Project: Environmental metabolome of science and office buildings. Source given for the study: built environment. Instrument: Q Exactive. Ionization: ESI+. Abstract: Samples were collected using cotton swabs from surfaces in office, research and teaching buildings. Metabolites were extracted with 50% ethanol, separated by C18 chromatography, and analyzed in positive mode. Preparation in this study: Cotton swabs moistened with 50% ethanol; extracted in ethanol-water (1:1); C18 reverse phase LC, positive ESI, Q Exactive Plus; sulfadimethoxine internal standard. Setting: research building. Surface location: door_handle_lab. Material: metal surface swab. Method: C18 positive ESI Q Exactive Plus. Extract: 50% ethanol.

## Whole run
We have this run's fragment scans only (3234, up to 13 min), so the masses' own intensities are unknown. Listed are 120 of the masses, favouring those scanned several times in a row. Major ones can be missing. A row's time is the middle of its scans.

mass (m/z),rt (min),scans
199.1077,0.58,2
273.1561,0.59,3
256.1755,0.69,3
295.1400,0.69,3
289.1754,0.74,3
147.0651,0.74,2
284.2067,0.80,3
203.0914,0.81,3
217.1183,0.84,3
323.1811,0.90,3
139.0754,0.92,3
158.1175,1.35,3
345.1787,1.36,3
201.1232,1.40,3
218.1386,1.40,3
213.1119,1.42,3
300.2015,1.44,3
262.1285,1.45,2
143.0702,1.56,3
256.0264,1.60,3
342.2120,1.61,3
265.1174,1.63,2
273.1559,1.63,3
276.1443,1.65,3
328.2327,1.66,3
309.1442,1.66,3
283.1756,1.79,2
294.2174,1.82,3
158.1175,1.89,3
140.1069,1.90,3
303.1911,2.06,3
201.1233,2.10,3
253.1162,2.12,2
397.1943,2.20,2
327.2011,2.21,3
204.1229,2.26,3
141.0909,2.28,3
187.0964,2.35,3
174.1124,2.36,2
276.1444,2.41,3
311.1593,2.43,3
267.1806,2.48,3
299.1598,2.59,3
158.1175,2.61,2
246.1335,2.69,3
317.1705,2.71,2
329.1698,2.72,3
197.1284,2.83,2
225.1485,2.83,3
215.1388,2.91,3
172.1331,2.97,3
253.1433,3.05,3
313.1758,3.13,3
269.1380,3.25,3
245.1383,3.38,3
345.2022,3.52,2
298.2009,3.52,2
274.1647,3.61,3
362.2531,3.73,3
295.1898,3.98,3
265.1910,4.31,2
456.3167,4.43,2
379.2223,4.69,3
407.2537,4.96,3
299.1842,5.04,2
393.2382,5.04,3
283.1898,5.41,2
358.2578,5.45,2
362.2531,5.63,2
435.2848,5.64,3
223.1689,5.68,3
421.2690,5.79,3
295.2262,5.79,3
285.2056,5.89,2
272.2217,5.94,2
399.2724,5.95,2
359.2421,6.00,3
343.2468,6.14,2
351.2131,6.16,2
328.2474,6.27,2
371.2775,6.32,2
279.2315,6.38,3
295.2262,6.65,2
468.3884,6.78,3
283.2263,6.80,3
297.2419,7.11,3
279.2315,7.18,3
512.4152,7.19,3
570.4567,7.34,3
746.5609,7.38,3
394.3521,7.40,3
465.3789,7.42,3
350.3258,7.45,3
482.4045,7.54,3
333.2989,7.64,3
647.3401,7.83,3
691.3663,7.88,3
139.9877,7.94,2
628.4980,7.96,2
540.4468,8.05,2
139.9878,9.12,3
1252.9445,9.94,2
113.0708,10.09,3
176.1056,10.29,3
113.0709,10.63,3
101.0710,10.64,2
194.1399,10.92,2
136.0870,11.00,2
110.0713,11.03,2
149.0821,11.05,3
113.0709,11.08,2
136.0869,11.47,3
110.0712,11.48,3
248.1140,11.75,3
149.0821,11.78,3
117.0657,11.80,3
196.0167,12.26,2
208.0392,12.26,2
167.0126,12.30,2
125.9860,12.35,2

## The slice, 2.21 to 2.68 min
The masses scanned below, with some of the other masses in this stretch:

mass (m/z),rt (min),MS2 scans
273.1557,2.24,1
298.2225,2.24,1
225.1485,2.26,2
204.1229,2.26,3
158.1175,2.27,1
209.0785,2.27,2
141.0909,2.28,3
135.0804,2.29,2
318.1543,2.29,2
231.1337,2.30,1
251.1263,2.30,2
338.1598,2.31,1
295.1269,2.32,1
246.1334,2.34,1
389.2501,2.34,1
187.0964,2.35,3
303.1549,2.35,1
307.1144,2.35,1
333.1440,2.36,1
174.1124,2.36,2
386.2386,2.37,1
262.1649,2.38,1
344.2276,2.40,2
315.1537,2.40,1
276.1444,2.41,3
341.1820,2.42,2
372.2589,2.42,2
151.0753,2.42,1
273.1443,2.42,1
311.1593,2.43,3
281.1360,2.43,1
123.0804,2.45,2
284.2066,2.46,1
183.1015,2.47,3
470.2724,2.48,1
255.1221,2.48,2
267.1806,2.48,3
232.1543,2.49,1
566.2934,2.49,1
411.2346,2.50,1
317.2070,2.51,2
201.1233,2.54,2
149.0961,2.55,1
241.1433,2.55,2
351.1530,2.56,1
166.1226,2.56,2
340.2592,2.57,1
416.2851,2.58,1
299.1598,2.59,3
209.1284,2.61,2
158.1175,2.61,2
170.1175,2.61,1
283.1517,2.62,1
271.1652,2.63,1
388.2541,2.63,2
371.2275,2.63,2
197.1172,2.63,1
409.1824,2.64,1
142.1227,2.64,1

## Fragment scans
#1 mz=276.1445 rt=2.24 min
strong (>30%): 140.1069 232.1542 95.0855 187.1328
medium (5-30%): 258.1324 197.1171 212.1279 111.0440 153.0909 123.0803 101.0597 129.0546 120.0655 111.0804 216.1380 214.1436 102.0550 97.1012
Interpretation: Composition C12H22NO6+; not identified further. Estimated probability 0.99.
Peak assignments: 258.1324 C12H20NO5+ loss of H2O; 232.1542 C11H22NO4+ loss of CO2; 214.1436 C11H20NO3+ loss of CH2O3; 212.1279 C11H18NO3+ loss of CH2O2 + H2O; 197.1171 C11H17O3+ loss of CH5NO3; 187.1328 C10H19O3+ loss of C2H3NO3; 153.0909 C9H13O2+; 140.1069 C8H14NO+; 129.0546 C6H9O3+; 123.0803 C8H11O+; 120.0655 C4H10NO3+; 111.0804 C7H11O+; 111.0440 C6H7O2+; 102.0550 C4H8NO2+; 101.0597 C5H9O2+; 97.1012 C7H13+; 95.0855 C7H11+

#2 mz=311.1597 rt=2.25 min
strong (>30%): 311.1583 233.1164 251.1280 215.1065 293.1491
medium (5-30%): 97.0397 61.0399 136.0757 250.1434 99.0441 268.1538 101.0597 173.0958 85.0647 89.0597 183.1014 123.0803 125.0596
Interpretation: Best ion formula, uncertain: C15H23N2O5+. Estimated probability 0.63.
Peak assignments: 311.1583 C15H23N2O5+ (precursor); 293.1491 C15H21N2O4+ loss of H2O; 268.1538 C14H22NO4+ loss of HNCO; 251.1280 C14H19O4+ loss of CH4N2O; 250.1434 C14H20NO3+ loss of CH3NO2; 233.1164 C14H17O3+ loss of CH6N2O2; 215.1065 C14H15O2+; 183.1014 C10H15O3+; 173.0958 C12H13O+; 136.0757 C8H10NO+; 125.0596 C7H9O2+; 123.0803 C8H11O+; 101.0597 C5H9O2+; 99.0441 C5H7O2+; 97.0397 C4H5N2O+; 89.0597 C4H9O2+; 85.0647 C5H9O+

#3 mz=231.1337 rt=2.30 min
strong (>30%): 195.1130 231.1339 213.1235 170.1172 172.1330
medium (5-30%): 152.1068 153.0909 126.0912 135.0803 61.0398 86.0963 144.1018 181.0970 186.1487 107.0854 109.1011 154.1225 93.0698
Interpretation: C10H19N2O4+; most likely C10H18N2O4 as [M+H]+. No structure assigned. Estimated probability 0.93.
Peak assignments: 231.1339 C10H19N2O4+ (precursor); 213.1235 C10H17N2O3+ loss of H2O; 195.1130 C10H15N2O2+ loss of 2 H2O; 181.0970 C9H13N2O2+; 172.1330 C9H18NO2+ loss of CHNO2; 170.1172 C9H16NO2+ loss of CH3NO2; 154.1225 C9H16NO+ loss of CH3NO3; 153.0909 C9H13O2+ loss of CH6N2O2; 152.1068 C9H14NO+ loss of CH5NO3; 144.1018 C7H14NO2+ loss of C3H5NO2; 135.0803 C9H11O+; 126.0912 C7H12NO+; 109.1011 C8H13+; 107.0854 C8H11+; 93.0698 C7H9+; 86.0963 C5H12N+

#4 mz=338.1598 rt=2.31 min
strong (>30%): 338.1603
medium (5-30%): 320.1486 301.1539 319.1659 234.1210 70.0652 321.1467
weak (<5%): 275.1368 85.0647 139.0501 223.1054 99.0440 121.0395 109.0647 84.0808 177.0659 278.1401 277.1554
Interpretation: Neutral losses: H2O to 320.1486. Small ions: 139.0501 C6H7N2O2+, 109.0647 C7H9O+, 99.0440 C5H7O2+, 85.0647 C5H9O+, 84.0808 C5H10N+, 70.0652 C4H8N+. Often a marker: 84.0808 (lysine or pipecolate immonium), 70.0652 (proline immonium); isomers are possible.

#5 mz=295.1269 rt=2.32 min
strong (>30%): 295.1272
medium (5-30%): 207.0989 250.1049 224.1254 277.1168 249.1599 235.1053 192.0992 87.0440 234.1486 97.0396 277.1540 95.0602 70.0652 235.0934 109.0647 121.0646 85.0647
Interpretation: Neutral losses: H2O to 277.1168, CH3NO to 250.1049, C2H4O2 to 235.1053. Small ions: 121.0646 C8H9O+, 109.0647 C7H9O+, 97.0396 C4H5N2O+, 95.0602 C5H7N2+, 87.0440 C4H7O2+, 85.0647 C5H9O+, 70.0652 C4H8N+. Often a marker: 70.0652 (proline immonium); isomers are possible.

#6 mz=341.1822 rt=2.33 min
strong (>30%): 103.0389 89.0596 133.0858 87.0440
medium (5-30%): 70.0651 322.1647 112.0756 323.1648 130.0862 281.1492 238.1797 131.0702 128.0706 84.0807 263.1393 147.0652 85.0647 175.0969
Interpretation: Small ions: 147.0652 C6H11O4+, 133.0858 C6H13O3+, 131.0702 C6H11O3+, 130.0862 C6H12NO2+, 128.0706 C6H10NO2+, 112.0756 C6H10NO+, 103.0389 C4H7O3+, 89.0596 C4H9O2+, 87.0440 C4H7O2+, 85.0647 C5H9O+, 84.0807 C5H10N+, 70.0651 C4H8N+. Often a marker: 133.0858 (polyethylene glycol unit), 89.0596 (polyethylene glycol unit), 70.0651 (proline immonium); isomers are possible.

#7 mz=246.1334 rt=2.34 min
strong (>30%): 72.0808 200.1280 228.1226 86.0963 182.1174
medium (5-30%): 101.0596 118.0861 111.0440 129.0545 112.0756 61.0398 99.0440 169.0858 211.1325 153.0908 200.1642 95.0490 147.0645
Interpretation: C11H20NO5+; most likely C11H19NO5 as [M+H]+. No structure assigned. Estimated probability 0.95. Likely class: Carboxylic acids and derivatives.
Peak assignments: 228.1226 C11H18NO4+ loss of H2O; 200.1280 C10H18NO3+ loss of CH2O2; 182.1174 C10H16NO2+ loss of CH2O2 + H2O; 169.0858 C9H13O3+ loss of C2H7NO2; 153.0908 C9H13O2+ loss of C2H7NO3; 147.0645 C6H11O4+ loss of C5H9NO; 129.0545 C6H9O3+; 118.0861 C5H12NO2+; 112.0756 C6H10NO+; 111.0440 C6H7O2+; 101.0596 C5H9O2+; 99.0440 C5H7O2+; 95.0490 C6H7O+; 86.0963 C5H12N+; 72.0808 C4H10N+

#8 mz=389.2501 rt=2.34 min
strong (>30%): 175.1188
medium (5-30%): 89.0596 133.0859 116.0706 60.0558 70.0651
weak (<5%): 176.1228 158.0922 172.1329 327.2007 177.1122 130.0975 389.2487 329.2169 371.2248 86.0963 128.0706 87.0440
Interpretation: Best ion formula, uncertain: C16H33N6O5+. Estimated probability 0.58.
Peak assignments: 389.2487 C16H33N6O5+ (precursor); 175.1188 C6H15N4O2+; 133.0859 C6H13O3+; 116.0706 C5H10NO2+; 89.0596 C4H9O2+; 70.0651 C4H8N+
Structure candidates for C16H32N6O5 [M+H]+, most likely first: Ile-Thr-Arg, CCC(C)C(N)C(=O)NC(C(=O)NC(CCCN=C(N)N)C(=O)O)C(C)O: 0.14; leucylthreonylarginine, CC(C)CC(N)C(=O)NC(C(=O)NC(CCCN=C(N)N)C(=O)O)C(C)O: 0.08; threonylisoleucylarginine, CCC(C)C(NC(=O)C(N)C(C)O)C(=O)NC(CCCN=C(N)N)C(=O)O: 0.05; not listed: 0.73

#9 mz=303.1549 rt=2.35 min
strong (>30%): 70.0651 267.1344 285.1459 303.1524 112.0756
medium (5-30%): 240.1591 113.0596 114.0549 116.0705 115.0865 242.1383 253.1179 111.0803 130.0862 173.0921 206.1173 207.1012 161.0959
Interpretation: Best ion formula, uncertain: C13H23N2O6+. Estimated probability 0.89. Likely class: Carboxylic acids and derivatives.
Peak assignments: 303.1524 C13H23N2O6+ (precursor); 267.1344 C13H19N2O4+ loss of 2 H2O; 253.1179 C12H17N2O4+; 242.1383 C12H20NO4+ loss of CH3NO2; 207.1012 C12H15O3+; 206.1173 C12H16NO2+; 173.0921 C7H13N2O3+; 161.0959 C11H13O+; 130.0862 C6H12NO2+; 116.0705 C5H10NO2+; 115.0865 C5H11N2O+; 114.0549 C5H8NO2+; 113.0596 C6H9O2+; 112.0756 C6H10NO+; 111.0803 C7H11O+; 70.0651 C4H8N+
Structure candidates for C13H22N2O6 [M+H]+, most likely first: Mycosporine glutaminol, COC1=C(NC(CO)CCC(N)=O)CC(O)(CO)CC1=O: 0.10; Mycosporine-ornithine, COC1=C(NCCCC(N)C(=O)O)CC(O)(CO)CC1=O: 0.06; CC1C(=O)OC(C)(C(=O)NC(CCCN)C(=O)O)C1(C)O (in silico): 0.04; not listed: 0.80

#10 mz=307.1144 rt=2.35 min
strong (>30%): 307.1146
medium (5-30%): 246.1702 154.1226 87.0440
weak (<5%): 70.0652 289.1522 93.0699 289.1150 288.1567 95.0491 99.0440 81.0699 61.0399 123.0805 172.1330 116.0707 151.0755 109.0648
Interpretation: Small ions: 151.0755 C9H11O2+, 123.0805 C8H11O+, 116.0707 C5H10NO2+, 109.0648 C7H9O+, 99.0440 C5H7O2+, 95.0491 C6H7O+, 93.0699 C7H9+, 87.0440 C4H7O2+, 81.0699 C6H9+, 70.0652 C4H8N+. Often a marker: 70.0652 (proline immonium); isomers are possible.

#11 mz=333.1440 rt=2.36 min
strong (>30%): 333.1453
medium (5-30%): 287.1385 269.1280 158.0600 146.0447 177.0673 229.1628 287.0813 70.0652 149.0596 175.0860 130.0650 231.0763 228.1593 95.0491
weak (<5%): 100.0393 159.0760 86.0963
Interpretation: C17H21N2O5+; most likely C17H20N2O5 as [M+H]+. No structure assigned. Estimated probability 0.80.
Peak assignments: 333.1453 C17H21N2O5+ (precursor); 287.1385 C16H19N2O3+ loss of CH2O2; 269.1280 C16H17N2O2+ loss of CH2O2 + H2O; 231.0763 C12H11N2O3+; 175.0860 C10H11N2O+; 159.0760 C6H11N2O3+; 158.0600 C10H8NO+; 149.0596 C9H9O2+; 146.0447 C5H8NO4+; 130.0650 C9H8N+; 100.0393 C4H6NO2+; 95.0491 C6H7O+; 86.0963 C5H12N+; 70.0652 C4H8N+

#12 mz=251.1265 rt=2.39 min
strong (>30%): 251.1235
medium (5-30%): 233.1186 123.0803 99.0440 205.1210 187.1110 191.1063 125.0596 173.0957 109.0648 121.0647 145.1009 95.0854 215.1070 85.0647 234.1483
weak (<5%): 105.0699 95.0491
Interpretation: Neutral losses: CH2O2 to 205.1210, C2H4O2 to 191.1063, CH2O2 + H2O to 187.1110, C6H10O4 to 105.0699. Small ions: 145.1009 C11H13+, 125.0596 C7H9O2+, 123.0803 C8H11O+, 121.0647 C8H9O+, 109.0648 C7H9O+, 105.0699 C8H9+, 99.0440 C5H7O2+, 95.0854 C7H11+, 95.0491 C6H7O+, 85.0647 C5H9O+.

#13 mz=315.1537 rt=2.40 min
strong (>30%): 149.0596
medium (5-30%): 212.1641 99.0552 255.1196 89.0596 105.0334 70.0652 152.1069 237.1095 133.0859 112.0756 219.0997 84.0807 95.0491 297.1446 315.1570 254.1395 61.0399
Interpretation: Formula candidates: C14H23N2O6+ 0.76. The first would be C14H22N2O6 as [M+H]+. Under C14H23N2O6+: fragments: 297.1446 C14H21N2O5+, 254.1395 C13H20NO4+, 212.1641 C12H22NO2+, 152.1069 C9H14NO+, 149.0596 C9H9O2+, 133.0859 C6H13O3+, 112.0756 C6H10NO+, 105.0334 C7H5O+, 99.0552 C4H7N2O+, 95.0491 C6H7O+, 89.0596 C4H9O2+, 84.0807 C5H10N+, 70.0652 C4H8N+.

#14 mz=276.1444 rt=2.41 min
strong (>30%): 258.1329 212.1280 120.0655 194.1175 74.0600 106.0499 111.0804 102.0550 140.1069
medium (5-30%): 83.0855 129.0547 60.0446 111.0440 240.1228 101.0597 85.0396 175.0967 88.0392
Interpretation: C12H22NO6+; most likely C12H21NO6 as [M+H]+. No structure assigned. Estimated probability 0.98.
Peak assignments: 258.1329 C12H20NO5+ loss of H2O; 240.1228 C12H18NO4+ loss of 2 H2O; 212.1280 C11H18NO3+ loss of CH2O2 + H2O; 194.1175 C11H16NO2+; 175.0967 C8H15O4+; 140.1069 C8H14NO+; 129.0547 C6H9O3+; 120.0655 C4H10NO3+; 111.0804 C7H11O+; 111.0440 C6H7O2+; 106.0499 C3H8NO3+; 102.0550 C4H8NO2+; 101.0597 C5H9O2+; 88.0392 C3H6NO2+; 83.0855 C6H11+; 74.0600 C3H8NO+; 60.0446 C2H6NO+
Structure candidates for C12H21NO6 [M+H]+, most likely first: CC(O)C(NC(=O)CCCCCCC(=O)O)C(=O)O (in silico): 0.19; O=C(O)CCCCCCCC(=O)NC(CO)C(=O)O (in silico): 0.05; not listed: 0.76

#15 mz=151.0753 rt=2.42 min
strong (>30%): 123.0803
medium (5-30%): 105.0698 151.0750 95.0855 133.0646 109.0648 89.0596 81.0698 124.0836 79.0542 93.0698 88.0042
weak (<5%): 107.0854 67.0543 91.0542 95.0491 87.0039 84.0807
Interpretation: Composition C9H11O2+; not identified further. Estimated probability 1.00.
Peak assignments: 151.0750 C9H11O2+ (precursor); 133.0646 C9H9O+ loss of H2O; 123.0803 C8H11O+ loss of CO; 109.0648 C7H9O+ loss of C2H2O; 107.0854 C8H11+ loss of CO2; 105.0698 C8H9+ loss of CH2O2; 95.0855 C7H11+ loss of C2O2; 93.0698 C7H9+ loss of C2H2O2; 91.0542 C7H7+ loss of C2H4O2; 81.0698 C6H9+ loss of C3H2O2; 79.0542 C6H7+ loss of C3H4O2; 67.0543 C5H7+ loss of C4H4O2

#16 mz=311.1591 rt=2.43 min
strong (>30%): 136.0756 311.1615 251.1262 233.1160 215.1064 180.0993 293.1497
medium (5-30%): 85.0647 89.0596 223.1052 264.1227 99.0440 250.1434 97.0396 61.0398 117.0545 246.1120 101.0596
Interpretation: Best ion formula, uncertain: C15H23N2O5+. Estimated probability 0.63.
Peak assignments: 311.1615 C15H23N2O5+ (precursor); 293.1497 C15H21N2O4+ loss of H2O; 264.1227 C14H18NO4+ loss of CH5NO; 250.1434 C14H20NO3+ loss of CH3NO2; 246.1120 C14H16NO3+; 215.1064 C14H15O2+; 136.0756 C8H10NO+; 117.0545 C5H9O3+; 101.0596 C5H9O2+; 99.0440 C5H7O2+; 97.0396 C4H5N2O+; 89.0596 C4H9O2+; 85.0647 C5H9O+

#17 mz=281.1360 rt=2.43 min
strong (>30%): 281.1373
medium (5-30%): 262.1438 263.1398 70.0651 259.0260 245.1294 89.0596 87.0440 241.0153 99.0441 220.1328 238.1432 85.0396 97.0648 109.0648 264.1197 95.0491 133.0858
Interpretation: Small ions: 133.0858 C6H13O3+, 109.0648 C7H9O+, 99.0441 C5H7O2+, 97.0648 C6H9O+, 95.0491 C6H7O+, 89.0596 C4H9O2+, 87.0440 C4H7O2+, 85.0396 C3H5N2O+, 70.0651 C4H8N+. Often a marker: 133.0858 (polyethylene glycol unit), 89.0596 (polyethylene glycol unit), 70.0651 (proline immonium); isomers are possible.

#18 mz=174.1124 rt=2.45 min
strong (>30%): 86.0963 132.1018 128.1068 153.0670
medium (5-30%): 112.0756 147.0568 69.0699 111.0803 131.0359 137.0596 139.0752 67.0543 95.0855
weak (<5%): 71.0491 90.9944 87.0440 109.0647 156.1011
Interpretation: C8H16NO3+; most likely C8H15NO3 as [M+H]+. No structure assigned. Estimated probability 1.00.
Peak assignments: 156.1011 C8H14NO2+ loss of H2O; 139.0752 C8H11O2+ loss of H2O + NH3; 132.1018 C6H14NO2+ loss of C2H2O; 128.1068 C7H14NO+ loss of CH2O2; 112.0756 C6H10NO+ loss of C2H6O2; 111.0803 C7H11O+ loss of CH5NO2; 109.0647 C7H9O+; 95.0855 C7H11+ loss of CH5NO3; 87.0440 C4H7O2+ loss of C4H9NO; 86.0963 C5H12N+ loss of C3H4O3; 71.0491 C4H7O+; 69.0699 C5H9+; 67.0543 C5H7+
Structure candidates for C8H15NO3 [M+H]+, most likely first: N-acetyl-l-leucine, CC(=O)NC(CC(C)C)C(=O)O: 0.46; N-acetyl-d-norleucine, CCCCC(NC(C)=O)C(=O)O: 0.18; N-Acetyl-allo-isoleucine, CCC(C)C(NC(C)=O)C(=O)O: 0.12; not listed: 0.24

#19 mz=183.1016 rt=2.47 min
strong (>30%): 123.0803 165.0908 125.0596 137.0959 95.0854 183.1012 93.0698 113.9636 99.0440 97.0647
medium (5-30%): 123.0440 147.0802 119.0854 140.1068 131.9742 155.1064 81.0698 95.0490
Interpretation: Composition C10H15O3+; not identified further. Estimated probability 1.00.
Peak assignments: 183.1012 C10H15O3+ (precursor); 165.0908 C10H13O2+ loss of H2O; 155.1064 C9H15O2+ loss of CO; 147.0802 C10H11O+ loss of 2 H2O; 137.0959 C9H13O+ loss of CH2O2; 125.0596 C7H9O2+ loss of C3H6O; 123.0803 C8H11O+ loss of C2H4O2; 123.0440 C7H7O2+ loss of C3H8O; 119.0854 C9H11+ loss of CH2O2 + H2O; 99.0440 C5H7O2+ loss of C5H8O; 97.0647 C6H9O+ loss of C4H6O2; 95.0854 C7H11+ loss of C3H4O3; 95.0490 C6H7O+ loss of C4H8O2; 93.0698 C7H9+ loss of C3H6O3; 81.0698 C6H9+

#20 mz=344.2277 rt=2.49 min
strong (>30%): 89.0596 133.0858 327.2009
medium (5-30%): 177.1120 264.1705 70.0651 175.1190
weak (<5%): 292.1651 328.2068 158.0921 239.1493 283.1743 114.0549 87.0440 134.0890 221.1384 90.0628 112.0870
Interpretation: [M+NH4]+ of C14H30O8: heptaethylene glycol, OCCOCCOCCOCCOCCOCCOCCO. Estimated probability 0.94. Likely class: Organooxygen compounds.
Peak assignments: 327.2009 C14H31O8+ loss of NH3; 177.1120 C8H17O4+; 133.0858 C6H13O3+; 89.0596 C4H9O2+
Structure candidates for C14H30O8 [M+NH4]+, most likely first: heptaethylene glycol, OCCOCCOCCOCCOCCOCCOCCO: 0.94; not listed: 0.06

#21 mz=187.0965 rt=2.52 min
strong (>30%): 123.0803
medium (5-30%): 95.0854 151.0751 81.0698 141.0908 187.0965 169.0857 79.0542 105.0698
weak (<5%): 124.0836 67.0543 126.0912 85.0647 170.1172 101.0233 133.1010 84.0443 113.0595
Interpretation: C9H15O4+; most likely C9H14O4 as [M+H]+. No structure assigned. Estimated probability 0.92.
Peak assignments: 187.0965 C9H15O4+ (precursor); 169.0857 C9H13O3+ loss of H2O; 151.0751 C9H11O2+ loss of 2 H2O; 141.0908 C8H13O2+ loss of CH2O2; 123.0803 C8H11O+ loss of CH2O2 + H2O; 105.0698 C8H9+; 95.0854 C7H11+ loss of C2H4O4; 81.0698 C6H9+; 79.0542 C6H7+; 67.0543 C5H7+

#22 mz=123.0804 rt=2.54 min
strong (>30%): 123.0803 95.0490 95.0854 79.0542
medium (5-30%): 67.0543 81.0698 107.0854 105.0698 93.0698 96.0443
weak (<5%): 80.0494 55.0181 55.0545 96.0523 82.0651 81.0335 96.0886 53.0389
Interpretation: Composition C8H11O+; not identified further. Estimated probability 1.00.
Peak assignments: 123.0803 C8H11O+ (precursor); 105.0698 C8H9+ loss of H2O; 95.0854 C7H11+ loss of CO; 95.0490 C6H7O+ loss of C2H4; 93.0698 C7H9+ loss of CH2O; 81.0698 C6H9+ loss of C2H2O; 81.0335 C5H5O+ loss of C3H6; 79.0542 C6H7+ loss of C2H4O; 67.0543 C5H7+ loss of C3H4O; 55.0545 C4H7+ loss of C4H4O; 55.0181 C3H3O+ loss of C5H8; 53.0389 C4H5+ loss of C4H6O

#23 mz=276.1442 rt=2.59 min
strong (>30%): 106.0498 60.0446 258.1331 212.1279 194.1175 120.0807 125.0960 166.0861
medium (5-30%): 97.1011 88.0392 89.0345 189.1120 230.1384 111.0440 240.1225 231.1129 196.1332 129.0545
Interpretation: C12H22NO6+; most likely C12H21NO6 as [M+H]+. No structure assigned. Estimated probability 0.96.
Peak assignments: 258.1331 C12H20NO5+ loss of H2O; 240.1225 C12H18NO4+ loss of 2 H2O; 230.1384 C11H20NO4+ loss of CH2O2; 212.1279 C11H18NO3+ loss of CH2O2 + H2O; 196.1332 C11H18NO2+ loss of CH4O4; 194.1175 C11H16NO2+; 189.1120 C9H17O4+ loss of C3H5NO2; 166.0861 C9H12NO2+; 129.0545 C6H9O3+; 125.0960 C8H13O+; 120.0807 C8H10N+; 111.0440 C6H7O2+; 106.0498 C3H8NO3+; 97.1011 C7H13+; 88.0392 C3H6NO2+; 60.0446 C2H6NO+
Structure candidates for C12H21NO6 [M+H]+, most likely first: O=C(O)CCCCCCCC(=O)NC(CO)C(=O)O (in silico): 0.19; not listed: 0.81

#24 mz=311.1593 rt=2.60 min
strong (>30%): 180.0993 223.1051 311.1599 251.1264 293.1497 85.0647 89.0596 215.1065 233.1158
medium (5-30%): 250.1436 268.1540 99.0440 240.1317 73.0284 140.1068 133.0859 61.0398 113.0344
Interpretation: Best ion formula, uncertain: C15H23N2O5+. This scan alone may not settle the call. Estimated probability 0.80.
Peak assignments: 311.1599 C15H23N2O5+ (precursor); 293.1497 C15H21N2O4+ loss of H2O; 268.1540 C14H22NO4+ loss of HNCO; 250.1436 C14H20NO3+ loss of CH3NO2; 215.1065 C14H15O2+; 140.1068 C8H14NO+; 133.0859 C6H13O3+; 113.0344 C4H5N2O2+; 99.0440 C5H7O2+; 89.0596 C4H9O2+; 85.0647 C5H9O+; 73.0284 C3H5O2+

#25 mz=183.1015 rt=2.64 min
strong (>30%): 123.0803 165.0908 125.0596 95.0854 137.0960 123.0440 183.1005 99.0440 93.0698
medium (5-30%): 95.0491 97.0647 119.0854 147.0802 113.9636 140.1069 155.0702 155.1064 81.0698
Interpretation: Composition C10H15O3+; not identified further. Estimated probability 1.00.
Peak assignments: 183.1005 C10H15O3+ (precursor); 165.0908 C10H13O2+ loss of H2O; 155.1064 C9H15O2+ loss of CO; 155.0702 C8H11O3+ loss of C2H4; 147.0802 C10H11O+ loss of 2 H2O; 137.0960 C9H13O+ loss of CH2O2; 125.0596 C7H9O2+ loss of C3H6O; 123.0803 C8H11O+ loss of C2H4O2; 123.0440 C7H7O2+ loss of C3H8O; 119.0854 C9H11+ loss of CH2O2 + H2O; 99.0440 C5H7O2+ loss of C5H8O; 97.0647 C6H9O+ loss of C4H6O2; 95.0854 C7H11+ loss of C3H4O3; 95.0491 C6H7O+ loss of C4H8O2; 93.0698 C7H9+ loss of C3H6O3; 81.0698 C6H9+

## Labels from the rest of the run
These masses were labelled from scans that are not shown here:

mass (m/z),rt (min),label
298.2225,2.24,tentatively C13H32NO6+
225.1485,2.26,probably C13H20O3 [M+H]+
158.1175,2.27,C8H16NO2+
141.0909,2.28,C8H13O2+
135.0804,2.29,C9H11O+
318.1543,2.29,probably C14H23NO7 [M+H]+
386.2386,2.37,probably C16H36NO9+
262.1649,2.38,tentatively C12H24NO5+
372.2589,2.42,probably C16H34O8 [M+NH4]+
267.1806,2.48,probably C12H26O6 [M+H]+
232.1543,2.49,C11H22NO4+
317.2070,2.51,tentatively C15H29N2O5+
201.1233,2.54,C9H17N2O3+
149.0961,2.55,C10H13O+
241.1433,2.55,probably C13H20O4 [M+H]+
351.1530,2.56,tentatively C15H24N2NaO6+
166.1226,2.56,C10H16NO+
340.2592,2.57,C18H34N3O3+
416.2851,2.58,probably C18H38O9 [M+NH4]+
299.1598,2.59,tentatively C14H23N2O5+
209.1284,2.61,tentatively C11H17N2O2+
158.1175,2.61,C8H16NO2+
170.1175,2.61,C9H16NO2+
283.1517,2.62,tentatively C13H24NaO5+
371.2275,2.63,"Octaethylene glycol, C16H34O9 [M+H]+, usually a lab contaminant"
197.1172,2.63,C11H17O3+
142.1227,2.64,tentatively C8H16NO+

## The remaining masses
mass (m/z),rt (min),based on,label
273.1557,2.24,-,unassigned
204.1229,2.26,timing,probably [M+NH4]+ of the molecule that gives 187.0964 (C9H14O4)
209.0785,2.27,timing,probably [M+Na]+ of the molecule that gives 187.0964 (C9H14O4)
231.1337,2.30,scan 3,probably C10H18N2O4 [M+H]+
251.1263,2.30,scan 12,unassigned
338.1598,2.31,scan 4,unassigned
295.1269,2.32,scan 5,unassigned
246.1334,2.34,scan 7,probably C11H19NO5 [M+H]+
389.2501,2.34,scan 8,tentatively C16H33N6O5+
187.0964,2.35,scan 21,probably C9H14O4 [M+H]+
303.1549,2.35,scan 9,tentatively C13H23N2O6+
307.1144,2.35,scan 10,unassigned
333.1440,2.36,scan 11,probably C17H20N2O5 [M+H]+
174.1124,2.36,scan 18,probably C8H15NO3 [M+H]+
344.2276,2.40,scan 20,"heptaethylene glycol, C14H30O8 [M+NH4]+, usually a lab contaminant"
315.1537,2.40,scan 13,unassigned
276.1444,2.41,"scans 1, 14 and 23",probably C12H21NO6 [M+H]+
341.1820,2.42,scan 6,unassigned
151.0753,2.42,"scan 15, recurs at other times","C9H11O2+ (perhaps background, or a peak's tail)"
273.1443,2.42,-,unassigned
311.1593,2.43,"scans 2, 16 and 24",tentatively C15H23N2O5+
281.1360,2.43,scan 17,unassigned
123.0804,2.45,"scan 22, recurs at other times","C8H11O+ (perhaps background, or a peak's tail)"
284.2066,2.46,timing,probably [M+NH4]+ of the molecule that gives 267.1806 (C12H26O6)
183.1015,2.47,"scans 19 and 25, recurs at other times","C10H15O3+ (perhaps background, or a peak's tail)"
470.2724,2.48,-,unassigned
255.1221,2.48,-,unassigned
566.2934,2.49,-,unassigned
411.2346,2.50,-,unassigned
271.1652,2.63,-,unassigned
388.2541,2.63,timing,"probably [M+NH4]+ of the molecule that gives 371.2275 (Octaethylene glycol), usually a lab contaminant"
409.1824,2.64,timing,"probably [M+K]+ of the molecule that gives 371.2275 (Octaethylene glycol), usually a lab contaminant"

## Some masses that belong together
- At 2.35 min, 3 masses probably come from one molecule, C9H14O4: 187.0964 [M+H]+, 209.0785 [M+Na]+ and 204.1229 [M+NH4]+.
- At 2.48 min, 2 masses probably come from one molecule, C12H26O6: 267.1806 [M+H]+ and 284.2066 [M+NH4]+.
- At 2.63 min, 3 masses probably come from one molecule, Octaethylene glycol (C16H34O9), usually a lab contaminant: 371.2275 [M+H]+, 388.2541 [M+NH4]+ and 409.1824 [M+K]+.